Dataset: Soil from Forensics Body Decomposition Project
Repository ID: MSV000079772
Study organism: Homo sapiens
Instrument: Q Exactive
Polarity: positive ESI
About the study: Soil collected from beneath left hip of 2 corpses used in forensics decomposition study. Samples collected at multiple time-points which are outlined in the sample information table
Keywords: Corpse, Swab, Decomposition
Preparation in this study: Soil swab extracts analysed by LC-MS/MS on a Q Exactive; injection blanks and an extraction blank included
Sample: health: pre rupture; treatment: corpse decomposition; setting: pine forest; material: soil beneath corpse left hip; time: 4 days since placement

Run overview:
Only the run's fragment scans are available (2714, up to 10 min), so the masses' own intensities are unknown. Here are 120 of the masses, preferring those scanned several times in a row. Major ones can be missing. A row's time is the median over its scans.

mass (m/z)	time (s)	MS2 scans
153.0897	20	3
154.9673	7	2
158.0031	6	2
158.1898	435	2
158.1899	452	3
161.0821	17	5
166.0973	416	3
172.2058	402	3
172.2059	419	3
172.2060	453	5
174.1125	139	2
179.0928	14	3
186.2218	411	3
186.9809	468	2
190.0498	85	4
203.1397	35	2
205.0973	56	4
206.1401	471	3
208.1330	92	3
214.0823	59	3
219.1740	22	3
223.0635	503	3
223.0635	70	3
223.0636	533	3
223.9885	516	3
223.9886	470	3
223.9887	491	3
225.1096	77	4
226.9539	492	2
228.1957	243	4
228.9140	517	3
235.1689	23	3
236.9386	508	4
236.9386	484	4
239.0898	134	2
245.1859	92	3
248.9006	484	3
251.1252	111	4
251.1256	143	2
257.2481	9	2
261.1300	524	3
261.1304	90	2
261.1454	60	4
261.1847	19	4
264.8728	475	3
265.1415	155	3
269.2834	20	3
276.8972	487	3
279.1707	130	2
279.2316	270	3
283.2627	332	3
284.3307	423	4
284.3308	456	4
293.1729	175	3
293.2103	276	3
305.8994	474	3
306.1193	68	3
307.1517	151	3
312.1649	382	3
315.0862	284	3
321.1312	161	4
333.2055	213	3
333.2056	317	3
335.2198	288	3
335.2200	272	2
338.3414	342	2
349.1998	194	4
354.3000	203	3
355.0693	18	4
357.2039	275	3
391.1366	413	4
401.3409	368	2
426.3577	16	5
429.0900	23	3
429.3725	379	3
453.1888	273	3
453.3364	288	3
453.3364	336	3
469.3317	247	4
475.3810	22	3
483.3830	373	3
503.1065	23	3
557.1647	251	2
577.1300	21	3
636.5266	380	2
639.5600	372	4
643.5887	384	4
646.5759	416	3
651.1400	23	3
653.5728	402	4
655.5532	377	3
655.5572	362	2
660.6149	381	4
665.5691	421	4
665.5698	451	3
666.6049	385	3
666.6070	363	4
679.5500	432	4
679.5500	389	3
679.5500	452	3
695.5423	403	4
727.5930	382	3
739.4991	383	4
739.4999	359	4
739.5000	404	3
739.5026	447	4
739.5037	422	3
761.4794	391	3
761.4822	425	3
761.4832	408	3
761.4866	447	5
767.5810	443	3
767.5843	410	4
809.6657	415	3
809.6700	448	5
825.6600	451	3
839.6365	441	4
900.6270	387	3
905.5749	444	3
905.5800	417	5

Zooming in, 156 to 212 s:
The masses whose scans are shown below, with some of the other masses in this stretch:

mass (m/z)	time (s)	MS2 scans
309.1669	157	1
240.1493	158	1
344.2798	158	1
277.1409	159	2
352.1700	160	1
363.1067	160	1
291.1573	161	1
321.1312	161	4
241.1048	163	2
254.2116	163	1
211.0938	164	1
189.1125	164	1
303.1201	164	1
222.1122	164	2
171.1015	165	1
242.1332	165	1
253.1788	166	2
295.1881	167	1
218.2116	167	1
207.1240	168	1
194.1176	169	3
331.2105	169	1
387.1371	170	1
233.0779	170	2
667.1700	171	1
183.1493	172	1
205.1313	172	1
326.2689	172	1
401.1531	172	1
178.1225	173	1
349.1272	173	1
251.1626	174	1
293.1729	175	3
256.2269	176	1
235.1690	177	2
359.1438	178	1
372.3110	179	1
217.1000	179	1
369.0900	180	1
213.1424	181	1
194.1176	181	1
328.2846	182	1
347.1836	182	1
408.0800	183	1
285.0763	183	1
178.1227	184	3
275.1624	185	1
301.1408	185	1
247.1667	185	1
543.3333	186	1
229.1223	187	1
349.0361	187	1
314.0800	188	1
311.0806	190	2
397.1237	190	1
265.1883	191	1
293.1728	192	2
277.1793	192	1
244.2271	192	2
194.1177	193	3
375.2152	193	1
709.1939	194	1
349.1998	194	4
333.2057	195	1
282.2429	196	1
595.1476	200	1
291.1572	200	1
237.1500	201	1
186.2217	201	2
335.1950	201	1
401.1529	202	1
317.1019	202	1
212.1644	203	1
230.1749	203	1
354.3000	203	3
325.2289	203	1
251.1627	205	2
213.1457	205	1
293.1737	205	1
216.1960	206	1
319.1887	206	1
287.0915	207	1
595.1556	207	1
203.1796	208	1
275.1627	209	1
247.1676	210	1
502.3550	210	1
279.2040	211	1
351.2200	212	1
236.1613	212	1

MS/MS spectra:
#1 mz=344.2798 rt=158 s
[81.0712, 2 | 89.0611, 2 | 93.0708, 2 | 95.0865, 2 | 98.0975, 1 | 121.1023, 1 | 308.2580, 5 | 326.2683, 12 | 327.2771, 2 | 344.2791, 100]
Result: The ion is C19H38NO4+.
Peak formulas, by exact mass:
  93.0708 = C7H9+
  95.0865 = C7H11+
  98.0975 = C6H12N+
  308.2580 = C19H34NO2+
  326.2683 = C19H36NO3+
  344.2791 = C19H38NO4+ (precursor)

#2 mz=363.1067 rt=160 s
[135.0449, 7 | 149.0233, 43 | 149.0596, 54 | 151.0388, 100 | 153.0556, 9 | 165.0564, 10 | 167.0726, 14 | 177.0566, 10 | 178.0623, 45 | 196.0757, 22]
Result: C18H19O8+; most likely C18H18O8 as [M+H]+. No structure assigned.
Structure candidates for C18H18O8 [M+H]+, most likely first:
  COc1cc(C(=O)C(CO)Oc2ccc(C(=O)O)cc2OC)ccc1O (in silico) 0.21
  not listed 0.79
Peak formulas, by exact mass:
  135.0449 = C8H7O2+
  149.0233 = C8H5O3+
  149.0596 = C9H9O2+
  151.0388 = C8H7O3+
  153.0556 = C8H9O3+
  178.0623 = C10H10O3+•

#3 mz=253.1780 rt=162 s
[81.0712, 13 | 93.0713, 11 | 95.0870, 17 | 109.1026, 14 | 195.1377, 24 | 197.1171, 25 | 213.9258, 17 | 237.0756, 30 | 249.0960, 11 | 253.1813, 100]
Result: Best ion formula, uncertain: C15H25O3+.

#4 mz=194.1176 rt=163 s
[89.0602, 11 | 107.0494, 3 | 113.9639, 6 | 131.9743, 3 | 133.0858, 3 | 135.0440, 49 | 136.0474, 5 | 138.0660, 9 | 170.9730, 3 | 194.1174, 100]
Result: The ion is C11H16NO2+.
Peak formulas, by exact mass:
  107.0494 = C7H7O+
  135.0440 = C8H7O2+
  194.1174 = C11H16NO2+ (precursor)

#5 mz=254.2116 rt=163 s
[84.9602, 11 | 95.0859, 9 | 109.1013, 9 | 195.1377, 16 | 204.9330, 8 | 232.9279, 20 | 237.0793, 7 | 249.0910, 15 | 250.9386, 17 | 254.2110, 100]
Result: Best ion formula, uncertain: C15H28NO2+.

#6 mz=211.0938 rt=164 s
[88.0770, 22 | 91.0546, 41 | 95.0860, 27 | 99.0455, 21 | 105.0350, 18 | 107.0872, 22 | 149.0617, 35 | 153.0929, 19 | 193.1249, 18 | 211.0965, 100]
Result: Small ions: 95.0860 C7H11+. Formula: undetermined. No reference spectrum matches.

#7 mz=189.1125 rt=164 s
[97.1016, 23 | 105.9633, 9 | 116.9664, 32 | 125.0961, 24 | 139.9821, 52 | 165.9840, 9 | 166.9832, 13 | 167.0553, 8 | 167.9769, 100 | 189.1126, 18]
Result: Best ion formula, uncertain: C9H17O4+. Some main peaks are unassigned, so the spectrum may be mixed.

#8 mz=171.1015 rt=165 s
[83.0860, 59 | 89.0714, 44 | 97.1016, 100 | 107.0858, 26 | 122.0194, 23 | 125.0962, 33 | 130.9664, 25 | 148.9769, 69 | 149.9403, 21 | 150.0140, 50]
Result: C9H15O3+; most likely C9H14O3 as [M+H]+. No structure assigned.

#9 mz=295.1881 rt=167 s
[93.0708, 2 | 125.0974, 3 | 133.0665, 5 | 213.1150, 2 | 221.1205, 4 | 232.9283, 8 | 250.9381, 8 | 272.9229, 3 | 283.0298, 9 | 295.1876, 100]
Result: Formula: undetermined. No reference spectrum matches.

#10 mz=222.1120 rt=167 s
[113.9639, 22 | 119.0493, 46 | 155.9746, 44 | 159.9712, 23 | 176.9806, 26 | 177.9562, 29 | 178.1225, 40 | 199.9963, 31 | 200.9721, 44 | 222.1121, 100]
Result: The ion is C12H16NO3+. Some main peaks are unassigned, so the spectrum may be mixed.

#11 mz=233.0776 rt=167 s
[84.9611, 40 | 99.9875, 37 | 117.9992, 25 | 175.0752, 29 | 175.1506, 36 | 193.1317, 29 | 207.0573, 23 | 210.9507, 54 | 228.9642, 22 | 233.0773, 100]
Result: Best ion formula, uncertain: C11H14NaO4+. This spectrum alone may not be enough to confirm it. Some main peaks are unassigned, so the spectrum may be mixed.

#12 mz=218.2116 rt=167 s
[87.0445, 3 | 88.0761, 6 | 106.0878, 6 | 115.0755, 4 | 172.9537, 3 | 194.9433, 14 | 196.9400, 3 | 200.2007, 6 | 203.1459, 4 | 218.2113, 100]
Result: The ion is C12H28NO2+.

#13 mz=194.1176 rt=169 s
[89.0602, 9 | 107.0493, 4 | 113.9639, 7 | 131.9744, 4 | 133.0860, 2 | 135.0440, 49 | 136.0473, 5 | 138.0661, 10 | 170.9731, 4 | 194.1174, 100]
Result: The ion is C11H16NO2+.
Peak formulas, by exact mass:
  107.0493 = C7H7O+
  135.0440 = C8H7O2+
  194.1174 = C11H16NO2+ (precursor)

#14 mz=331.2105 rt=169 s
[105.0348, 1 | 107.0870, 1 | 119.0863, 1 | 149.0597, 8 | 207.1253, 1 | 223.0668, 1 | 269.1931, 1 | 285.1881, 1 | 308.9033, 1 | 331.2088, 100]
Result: Small ions: 119.0863 C9H11+. Formula: undetermined. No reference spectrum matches.

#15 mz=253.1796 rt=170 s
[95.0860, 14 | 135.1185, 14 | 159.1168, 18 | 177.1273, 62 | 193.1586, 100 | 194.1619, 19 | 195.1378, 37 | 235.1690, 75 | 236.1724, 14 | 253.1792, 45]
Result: C15H25O3+; most likely C15H24O3 as [M+H]+. No structure assigned.
Peak formulas, by exact mass:
  95.0860 = C7H11+
  159.1168 = C12H15+
  177.1273 = C12H17O+
  193.1586 = C13H21O+
  195.1378 = C12H19O2+
  235.1690 = C15H23O2+
  253.1792 = C15H25O3+ (precursor)

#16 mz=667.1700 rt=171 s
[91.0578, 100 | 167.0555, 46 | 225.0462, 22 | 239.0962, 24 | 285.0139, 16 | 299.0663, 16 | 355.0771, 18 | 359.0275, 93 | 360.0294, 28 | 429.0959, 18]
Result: Reads as siloxane background ion.

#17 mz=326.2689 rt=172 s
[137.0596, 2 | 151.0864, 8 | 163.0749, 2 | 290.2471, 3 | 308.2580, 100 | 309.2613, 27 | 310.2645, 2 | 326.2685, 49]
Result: C19H36NO3+; most likely C19H35NO3 as [M+H]+. No structure assigned.
Peak formulas, by exact mass:
  308.2580 = C19H34NO2+
  326.2685 = C19H36NO3+ (precursor)

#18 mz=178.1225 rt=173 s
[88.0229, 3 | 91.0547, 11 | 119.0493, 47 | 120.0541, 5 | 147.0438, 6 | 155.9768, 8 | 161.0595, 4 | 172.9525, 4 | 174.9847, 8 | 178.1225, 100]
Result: The ion is C11H16NO+.
Peak formulas, by exact mass:
  91.0547 = C7H7+
  119.0493 = C8H7O+
  178.1225 = C11H16NO+ (precursor)

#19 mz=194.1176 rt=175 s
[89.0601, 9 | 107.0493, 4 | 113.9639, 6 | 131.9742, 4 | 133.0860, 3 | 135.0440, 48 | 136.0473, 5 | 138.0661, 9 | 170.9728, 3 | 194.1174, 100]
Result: The ion is C11H16NO2+.
Peak formulas, by exact mass:
  107.0493 = C7H7O+
  135.0440 = C8H7O2+
  194.1174 = C11H16NO2+ (precursor)

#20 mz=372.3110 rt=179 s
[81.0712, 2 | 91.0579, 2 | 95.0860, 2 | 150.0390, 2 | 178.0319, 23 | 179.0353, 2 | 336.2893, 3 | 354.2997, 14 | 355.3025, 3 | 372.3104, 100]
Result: Best ion formula, uncertain: C21H42NO4+.

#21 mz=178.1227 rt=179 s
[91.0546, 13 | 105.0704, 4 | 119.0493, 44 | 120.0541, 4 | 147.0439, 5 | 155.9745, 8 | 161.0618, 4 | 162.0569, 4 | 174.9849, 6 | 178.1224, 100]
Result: The ion is C11H16NO+.
Peak formulas, by exact mass:
  91.0546 = C7H7+
  105.0704 = C8H9+
  119.0493 = C8H7O+
  178.1224 = C11H16NO+ (precursor)

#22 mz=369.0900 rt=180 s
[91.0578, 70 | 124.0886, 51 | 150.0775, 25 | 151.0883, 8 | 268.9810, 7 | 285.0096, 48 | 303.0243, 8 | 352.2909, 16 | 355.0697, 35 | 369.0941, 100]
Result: Small ions: 150.0775 C6H8N5+. Formula: undetermined. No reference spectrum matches.

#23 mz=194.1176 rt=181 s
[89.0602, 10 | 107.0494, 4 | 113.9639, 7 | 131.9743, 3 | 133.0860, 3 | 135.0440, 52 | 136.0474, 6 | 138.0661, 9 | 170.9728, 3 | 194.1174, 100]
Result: The ion is C11H16NO2+.
Peak formulas, by exact mass:
  107.0494 = C7H7O+
  135.0440 = C8H7O2+
  194.1174 = C11H16NO2+ (precursor)

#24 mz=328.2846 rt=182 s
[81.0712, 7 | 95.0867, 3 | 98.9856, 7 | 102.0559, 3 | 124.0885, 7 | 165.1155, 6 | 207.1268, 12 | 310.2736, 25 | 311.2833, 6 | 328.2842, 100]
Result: C19H38NO3+; most likely C19H37NO3 as [M+H]+. No structure assigned.
Peak formulas, by exact mass:
  102.0559 = C4H8NO2+
  165.1155 = C10H15NO+•
  310.2736 = C19H36NO2+
  328.2842 = C19H38NO3+ (precursor)

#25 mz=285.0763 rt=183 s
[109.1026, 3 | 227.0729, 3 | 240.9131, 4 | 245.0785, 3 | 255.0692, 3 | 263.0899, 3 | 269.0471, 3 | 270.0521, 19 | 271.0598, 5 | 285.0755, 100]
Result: The ion is C16H13O5+.

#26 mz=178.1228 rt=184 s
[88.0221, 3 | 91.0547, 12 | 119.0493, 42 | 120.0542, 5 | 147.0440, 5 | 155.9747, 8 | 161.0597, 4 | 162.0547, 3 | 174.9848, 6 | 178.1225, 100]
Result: The ion is C11H16NO+.
Peak formulas, by exact mass:
  91.0547 = C7H7+
  119.0493 = C8H7O+
  178.1225 = C11H16NO+ (precursor)

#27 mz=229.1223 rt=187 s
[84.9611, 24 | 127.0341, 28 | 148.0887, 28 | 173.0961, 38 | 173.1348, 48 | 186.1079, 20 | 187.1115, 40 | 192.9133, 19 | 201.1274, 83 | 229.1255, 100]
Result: Precursor loses CO to 201.1274, C2H2O to 187.1115. Formula: undetermined. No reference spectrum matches.

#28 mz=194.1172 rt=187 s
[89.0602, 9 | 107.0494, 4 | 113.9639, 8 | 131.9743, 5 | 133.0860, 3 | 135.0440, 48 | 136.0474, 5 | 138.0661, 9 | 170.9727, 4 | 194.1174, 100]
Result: The ion is C11H16NO2+.
Peak formulas, by exact mass:
  107.0494 = C7H7O+
  135.0440 = C8H7O2+
  194.1174 = C11H16NO2+ (precursor)

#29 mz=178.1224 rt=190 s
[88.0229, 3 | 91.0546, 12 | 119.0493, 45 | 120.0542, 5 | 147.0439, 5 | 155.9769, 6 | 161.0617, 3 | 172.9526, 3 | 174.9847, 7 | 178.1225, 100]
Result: The ion is C11H16NO+.
Peak formulas, by exact mass:
  91.0546 = C7H7+
  119.0493 = C8H7O+
  178.1225 = C11H16NO+ (precursor)

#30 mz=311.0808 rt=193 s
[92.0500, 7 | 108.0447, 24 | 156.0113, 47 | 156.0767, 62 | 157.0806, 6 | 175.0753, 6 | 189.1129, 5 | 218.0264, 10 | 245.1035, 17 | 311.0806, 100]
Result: Level 3: C12H14N4O4S | [M+H]+ | Sulfadimethoxine or isomer | COc1cc(NS(=O)(=O)c2ccc(N)cc2)nc(OC)n1 Alternative with the same formula: Sulfadoxine (COc1ncnc(NS(=O)(=O)c2ccc(N)cc2)c1OC).
Peak formulas, by exact mass:
  92.0500 = C6H6N+
  108.0447 = C6H6NO+
  156.0113 = C6H6NO2S+
  156.0767 = C6H10N3O2+
  245.1035 = C12H13N4O2+
  311.0806 = C12H15N4O4S+ (precursor)

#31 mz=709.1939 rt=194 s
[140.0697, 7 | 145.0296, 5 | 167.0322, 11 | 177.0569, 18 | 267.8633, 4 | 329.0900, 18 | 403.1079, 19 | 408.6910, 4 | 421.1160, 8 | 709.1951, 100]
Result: The ion is C30H38NaO18+. A better scan would help confirm this.

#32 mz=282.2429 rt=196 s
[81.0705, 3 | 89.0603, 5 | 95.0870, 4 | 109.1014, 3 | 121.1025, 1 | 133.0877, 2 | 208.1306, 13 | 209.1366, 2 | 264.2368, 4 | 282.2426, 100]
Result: Best ion formula, uncertain: C17H32NO2+.

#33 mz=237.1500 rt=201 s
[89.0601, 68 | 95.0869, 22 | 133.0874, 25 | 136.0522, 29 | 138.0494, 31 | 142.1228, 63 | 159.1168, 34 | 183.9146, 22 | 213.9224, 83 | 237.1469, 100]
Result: Small ions: 159.1168 C12H15+, 89.0601 C4H9O2+. Commonly read as 89.0601 (polyethylene glycol unit), though other structures fit. Formula: undetermined. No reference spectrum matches.

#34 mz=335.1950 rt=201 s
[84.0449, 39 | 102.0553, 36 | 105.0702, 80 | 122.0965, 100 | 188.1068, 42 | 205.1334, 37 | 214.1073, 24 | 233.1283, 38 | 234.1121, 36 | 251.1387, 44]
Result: Small ions: 122.0965 C8H12N+, 105.0702 C8H9+, 102.0553 C4H8NO2+, 84.0449 C4H6NO+. Commonly read as 84.0449 (glutamate or glutamine fragment), though other structures fit. Tentative formulas, best first: C18H27N2O4+, score 0.34. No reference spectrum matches.

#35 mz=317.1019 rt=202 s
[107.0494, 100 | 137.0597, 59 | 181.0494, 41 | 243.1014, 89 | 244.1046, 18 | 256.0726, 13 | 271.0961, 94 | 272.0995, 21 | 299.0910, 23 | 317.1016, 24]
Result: C17H17O6+; most likely C17H16O6 as [M+H]+. No structure assigned.
Structure candidates for C17H16O6 [M+H]+, most likely first:
  6-Methyl-7-O-methylaromadendrin, COc1cc2c(c(O)c1C)C(=O)C(O)C(c1ccc(O)cc1)O2 0.06
  COc1cc(OC)c2c(c1)OC(O)(Cc1ccc(O)cc1)C2=O (in silico) 0.05
  UNII-2NV2ISC8M2, COc1cc(OC)c2c(c1)OC(c1ccc(O)cc1)C(O)C2=O 0.03
  not listed 0.86
Peak formulas, by exact mass:
  107.0494 = C7H7O+
  137.0597 = C8H9O2+
  181.0494 = C9H9O4+
  243.1014 = C15H15O3+
  256.0726 = C15H12O4+•
  271.0961 = C16H15O4+
  299.0910 = C17H15O5+
  317.1016 = C17H17O6+ (precursor)

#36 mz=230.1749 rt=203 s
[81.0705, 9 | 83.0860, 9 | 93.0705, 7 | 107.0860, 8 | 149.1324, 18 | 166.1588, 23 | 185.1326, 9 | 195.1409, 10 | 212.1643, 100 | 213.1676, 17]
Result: C12H24NO3+; most likely C12H23NO3 as [M+H]+. No structure assigned. Class: Fatty Acyls.
Structure candidates for C12H23NO3 [M+H]+, most likely first:
  12-amino-12-oxododecanoic acid, NC(=O)CCCCCCCCCCC(=O)O (in silico) 0.21
  not listed 0.79
Peak formulas, by exact mass:
  81.0705 = C6H9+
  83.0860 = C6H11+
  93.0705 = C7H9+
  107.0860 = C8H11+
  149.1324 = C11H17+
  166.1588 = C11H20N+
  212.1643 = C12H22NO2+

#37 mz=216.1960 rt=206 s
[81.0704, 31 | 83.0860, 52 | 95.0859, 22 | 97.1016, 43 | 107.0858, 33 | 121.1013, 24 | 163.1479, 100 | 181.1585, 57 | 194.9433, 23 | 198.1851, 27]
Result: Level 3: related to the [M+H]+ ion of 3-hydroxylauric acid, CCCCCCCCCC(O)CC(=O)O, with +HN -O (-0.9840 Da). (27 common, 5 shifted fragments) Likely C12H25NO2, observed as [M+H]+. Reads as O replaced by NH (such as acid to amide).
Peak formulas, by exact mass:
  81.0704 = C6H9+
  83.0860 = C6H11+
  95.0859 = C7H11+
  97.1016 = C7H13+
  107.0858 = C8H11+
  163.1479 = C12H19+
  181.1585 = C12H21O+
  198.1851 = C12H24NO+

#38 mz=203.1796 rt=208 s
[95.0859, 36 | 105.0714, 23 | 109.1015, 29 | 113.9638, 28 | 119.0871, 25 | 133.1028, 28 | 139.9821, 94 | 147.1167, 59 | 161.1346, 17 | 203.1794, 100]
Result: Best ion formula, uncertain: C15H23+. This spectrum alone may not be enough to confirm it.

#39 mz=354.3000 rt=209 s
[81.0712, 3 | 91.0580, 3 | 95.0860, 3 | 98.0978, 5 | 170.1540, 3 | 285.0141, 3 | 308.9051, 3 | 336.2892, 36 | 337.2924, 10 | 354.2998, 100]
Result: Precursor loses H2O to 336.2892. Tentative formulas, best first: C21H40NO3+, score 0.80. If right, neutral C21H39NO3, [M+H]+. Under C21H40NO3+: assigned ions: 336.2892 C21H38NO2+, 170.1540 C10H20NO+, 95.0860 C7H11+. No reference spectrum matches.

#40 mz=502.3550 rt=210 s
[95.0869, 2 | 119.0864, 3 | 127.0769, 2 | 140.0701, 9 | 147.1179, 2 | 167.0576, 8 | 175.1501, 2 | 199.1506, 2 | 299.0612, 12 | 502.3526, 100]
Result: Formula: undetermined. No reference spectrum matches.

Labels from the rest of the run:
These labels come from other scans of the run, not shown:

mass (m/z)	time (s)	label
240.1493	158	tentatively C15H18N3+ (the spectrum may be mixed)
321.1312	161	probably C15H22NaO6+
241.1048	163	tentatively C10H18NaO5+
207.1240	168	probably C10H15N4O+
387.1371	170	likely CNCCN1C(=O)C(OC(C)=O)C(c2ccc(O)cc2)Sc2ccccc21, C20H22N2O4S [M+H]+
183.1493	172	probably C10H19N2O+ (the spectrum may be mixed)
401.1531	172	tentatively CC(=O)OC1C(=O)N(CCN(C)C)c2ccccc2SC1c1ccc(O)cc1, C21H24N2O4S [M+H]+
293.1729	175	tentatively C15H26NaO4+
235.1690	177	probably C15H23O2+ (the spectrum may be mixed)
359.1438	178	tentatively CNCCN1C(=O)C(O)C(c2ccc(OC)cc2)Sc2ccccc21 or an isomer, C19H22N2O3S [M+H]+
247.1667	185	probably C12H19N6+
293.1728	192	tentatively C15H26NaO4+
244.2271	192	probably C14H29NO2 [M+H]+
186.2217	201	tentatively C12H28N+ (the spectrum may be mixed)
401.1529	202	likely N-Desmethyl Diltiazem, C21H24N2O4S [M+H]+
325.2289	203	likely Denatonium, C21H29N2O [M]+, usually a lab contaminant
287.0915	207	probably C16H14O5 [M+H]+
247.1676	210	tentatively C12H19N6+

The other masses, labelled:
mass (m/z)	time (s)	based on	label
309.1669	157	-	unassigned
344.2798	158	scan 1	C19H38NO4+
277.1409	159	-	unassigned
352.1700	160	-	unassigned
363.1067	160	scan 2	probably C18H18O8 [M+H]+
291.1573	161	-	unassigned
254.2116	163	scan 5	tentatively C15H28NO2+
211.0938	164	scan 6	unassigned
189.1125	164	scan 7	tentatively C9H17O4+ (the spectrum may be mixed)
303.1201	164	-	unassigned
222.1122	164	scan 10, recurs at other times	probably C12H16NO3+ (the spectrum may be mixed) (perhaps background, or a peak's tail)
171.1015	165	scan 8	probably C9H14O3 [M+H]+
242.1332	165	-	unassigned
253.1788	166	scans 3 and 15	probably C15H24O3 [M+H]+
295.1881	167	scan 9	unassigned
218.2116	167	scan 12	probably C12H28NO2+
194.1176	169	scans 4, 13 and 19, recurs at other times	C11H16NO2+ (perhaps background, or a peak's tail)
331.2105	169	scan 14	unassigned
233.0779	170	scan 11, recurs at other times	tentatively C11H14NaO4+ (the spectrum may be mixed) (perhaps background, or a peak's tail)
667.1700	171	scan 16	probably a siloxane background ion
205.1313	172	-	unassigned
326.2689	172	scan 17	probably C19H35NO3 [M+H]+
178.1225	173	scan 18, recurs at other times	C11H16NO+ (perhaps background, or a peak's tail)
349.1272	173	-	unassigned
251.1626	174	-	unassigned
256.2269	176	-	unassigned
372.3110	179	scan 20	tentatively C21H42NO4+
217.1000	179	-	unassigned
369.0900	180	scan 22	unassigned
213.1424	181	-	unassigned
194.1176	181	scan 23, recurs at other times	C11H16NO2+ (perhaps background, or a peak's tail)
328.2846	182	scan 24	probably C19H37NO3 [M+H]+
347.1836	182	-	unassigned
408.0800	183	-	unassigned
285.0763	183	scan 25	probably C16H13O5+
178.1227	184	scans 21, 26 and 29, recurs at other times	C11H16NO+ (perhaps background, or a peak's tail)
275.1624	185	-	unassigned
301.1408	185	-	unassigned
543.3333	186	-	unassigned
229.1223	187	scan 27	unassigned
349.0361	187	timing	probably [M+K]+ of the molecule that gives 311.0806 (tentatively Sulfadimethoxine or an isomer), often an added standard
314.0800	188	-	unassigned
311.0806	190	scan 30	tentatively Sulfadimethoxine or an isomer, C12H14N4O4S [M+H]+, often an added standard
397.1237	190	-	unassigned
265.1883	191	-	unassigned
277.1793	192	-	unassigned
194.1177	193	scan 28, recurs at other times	C11H16NO2+ (perhaps background, or a peak's tail)
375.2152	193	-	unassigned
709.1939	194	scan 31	probably C30H38NaO18+
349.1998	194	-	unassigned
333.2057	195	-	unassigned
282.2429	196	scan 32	tentatively C17H32NO2+
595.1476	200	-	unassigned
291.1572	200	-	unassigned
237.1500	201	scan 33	unassigned
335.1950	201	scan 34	unassigned
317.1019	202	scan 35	probably C17H16O6 [M+H]+
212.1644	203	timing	probably [M+H-H2O]+ of the molecule that gives 230.1749 (C12H23NO3)
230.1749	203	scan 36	probably C12H23NO3 [M+H]+
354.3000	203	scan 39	unassigned
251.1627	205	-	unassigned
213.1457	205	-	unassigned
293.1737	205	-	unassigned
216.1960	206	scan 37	probably C12H25NO2 [M+H]+
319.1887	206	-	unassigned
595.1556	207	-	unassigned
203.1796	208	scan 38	tentatively C15H23+
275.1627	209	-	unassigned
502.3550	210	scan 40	unassigned
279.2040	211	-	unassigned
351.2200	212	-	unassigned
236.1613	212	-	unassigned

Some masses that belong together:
- At 190 s, 2 masses probably come from one molecule, tentatively Sulfadimethoxine or an isomer (C12H14N4O4S), often an added standard: 311.0806 [M+H]+ and 349.0361 [M+K]+.
- At 203 s, 2 masses probably come from one molecule, C12H23NO3: 230.1749 [M+H]+ and 212.1644 [M+H-H2O]+.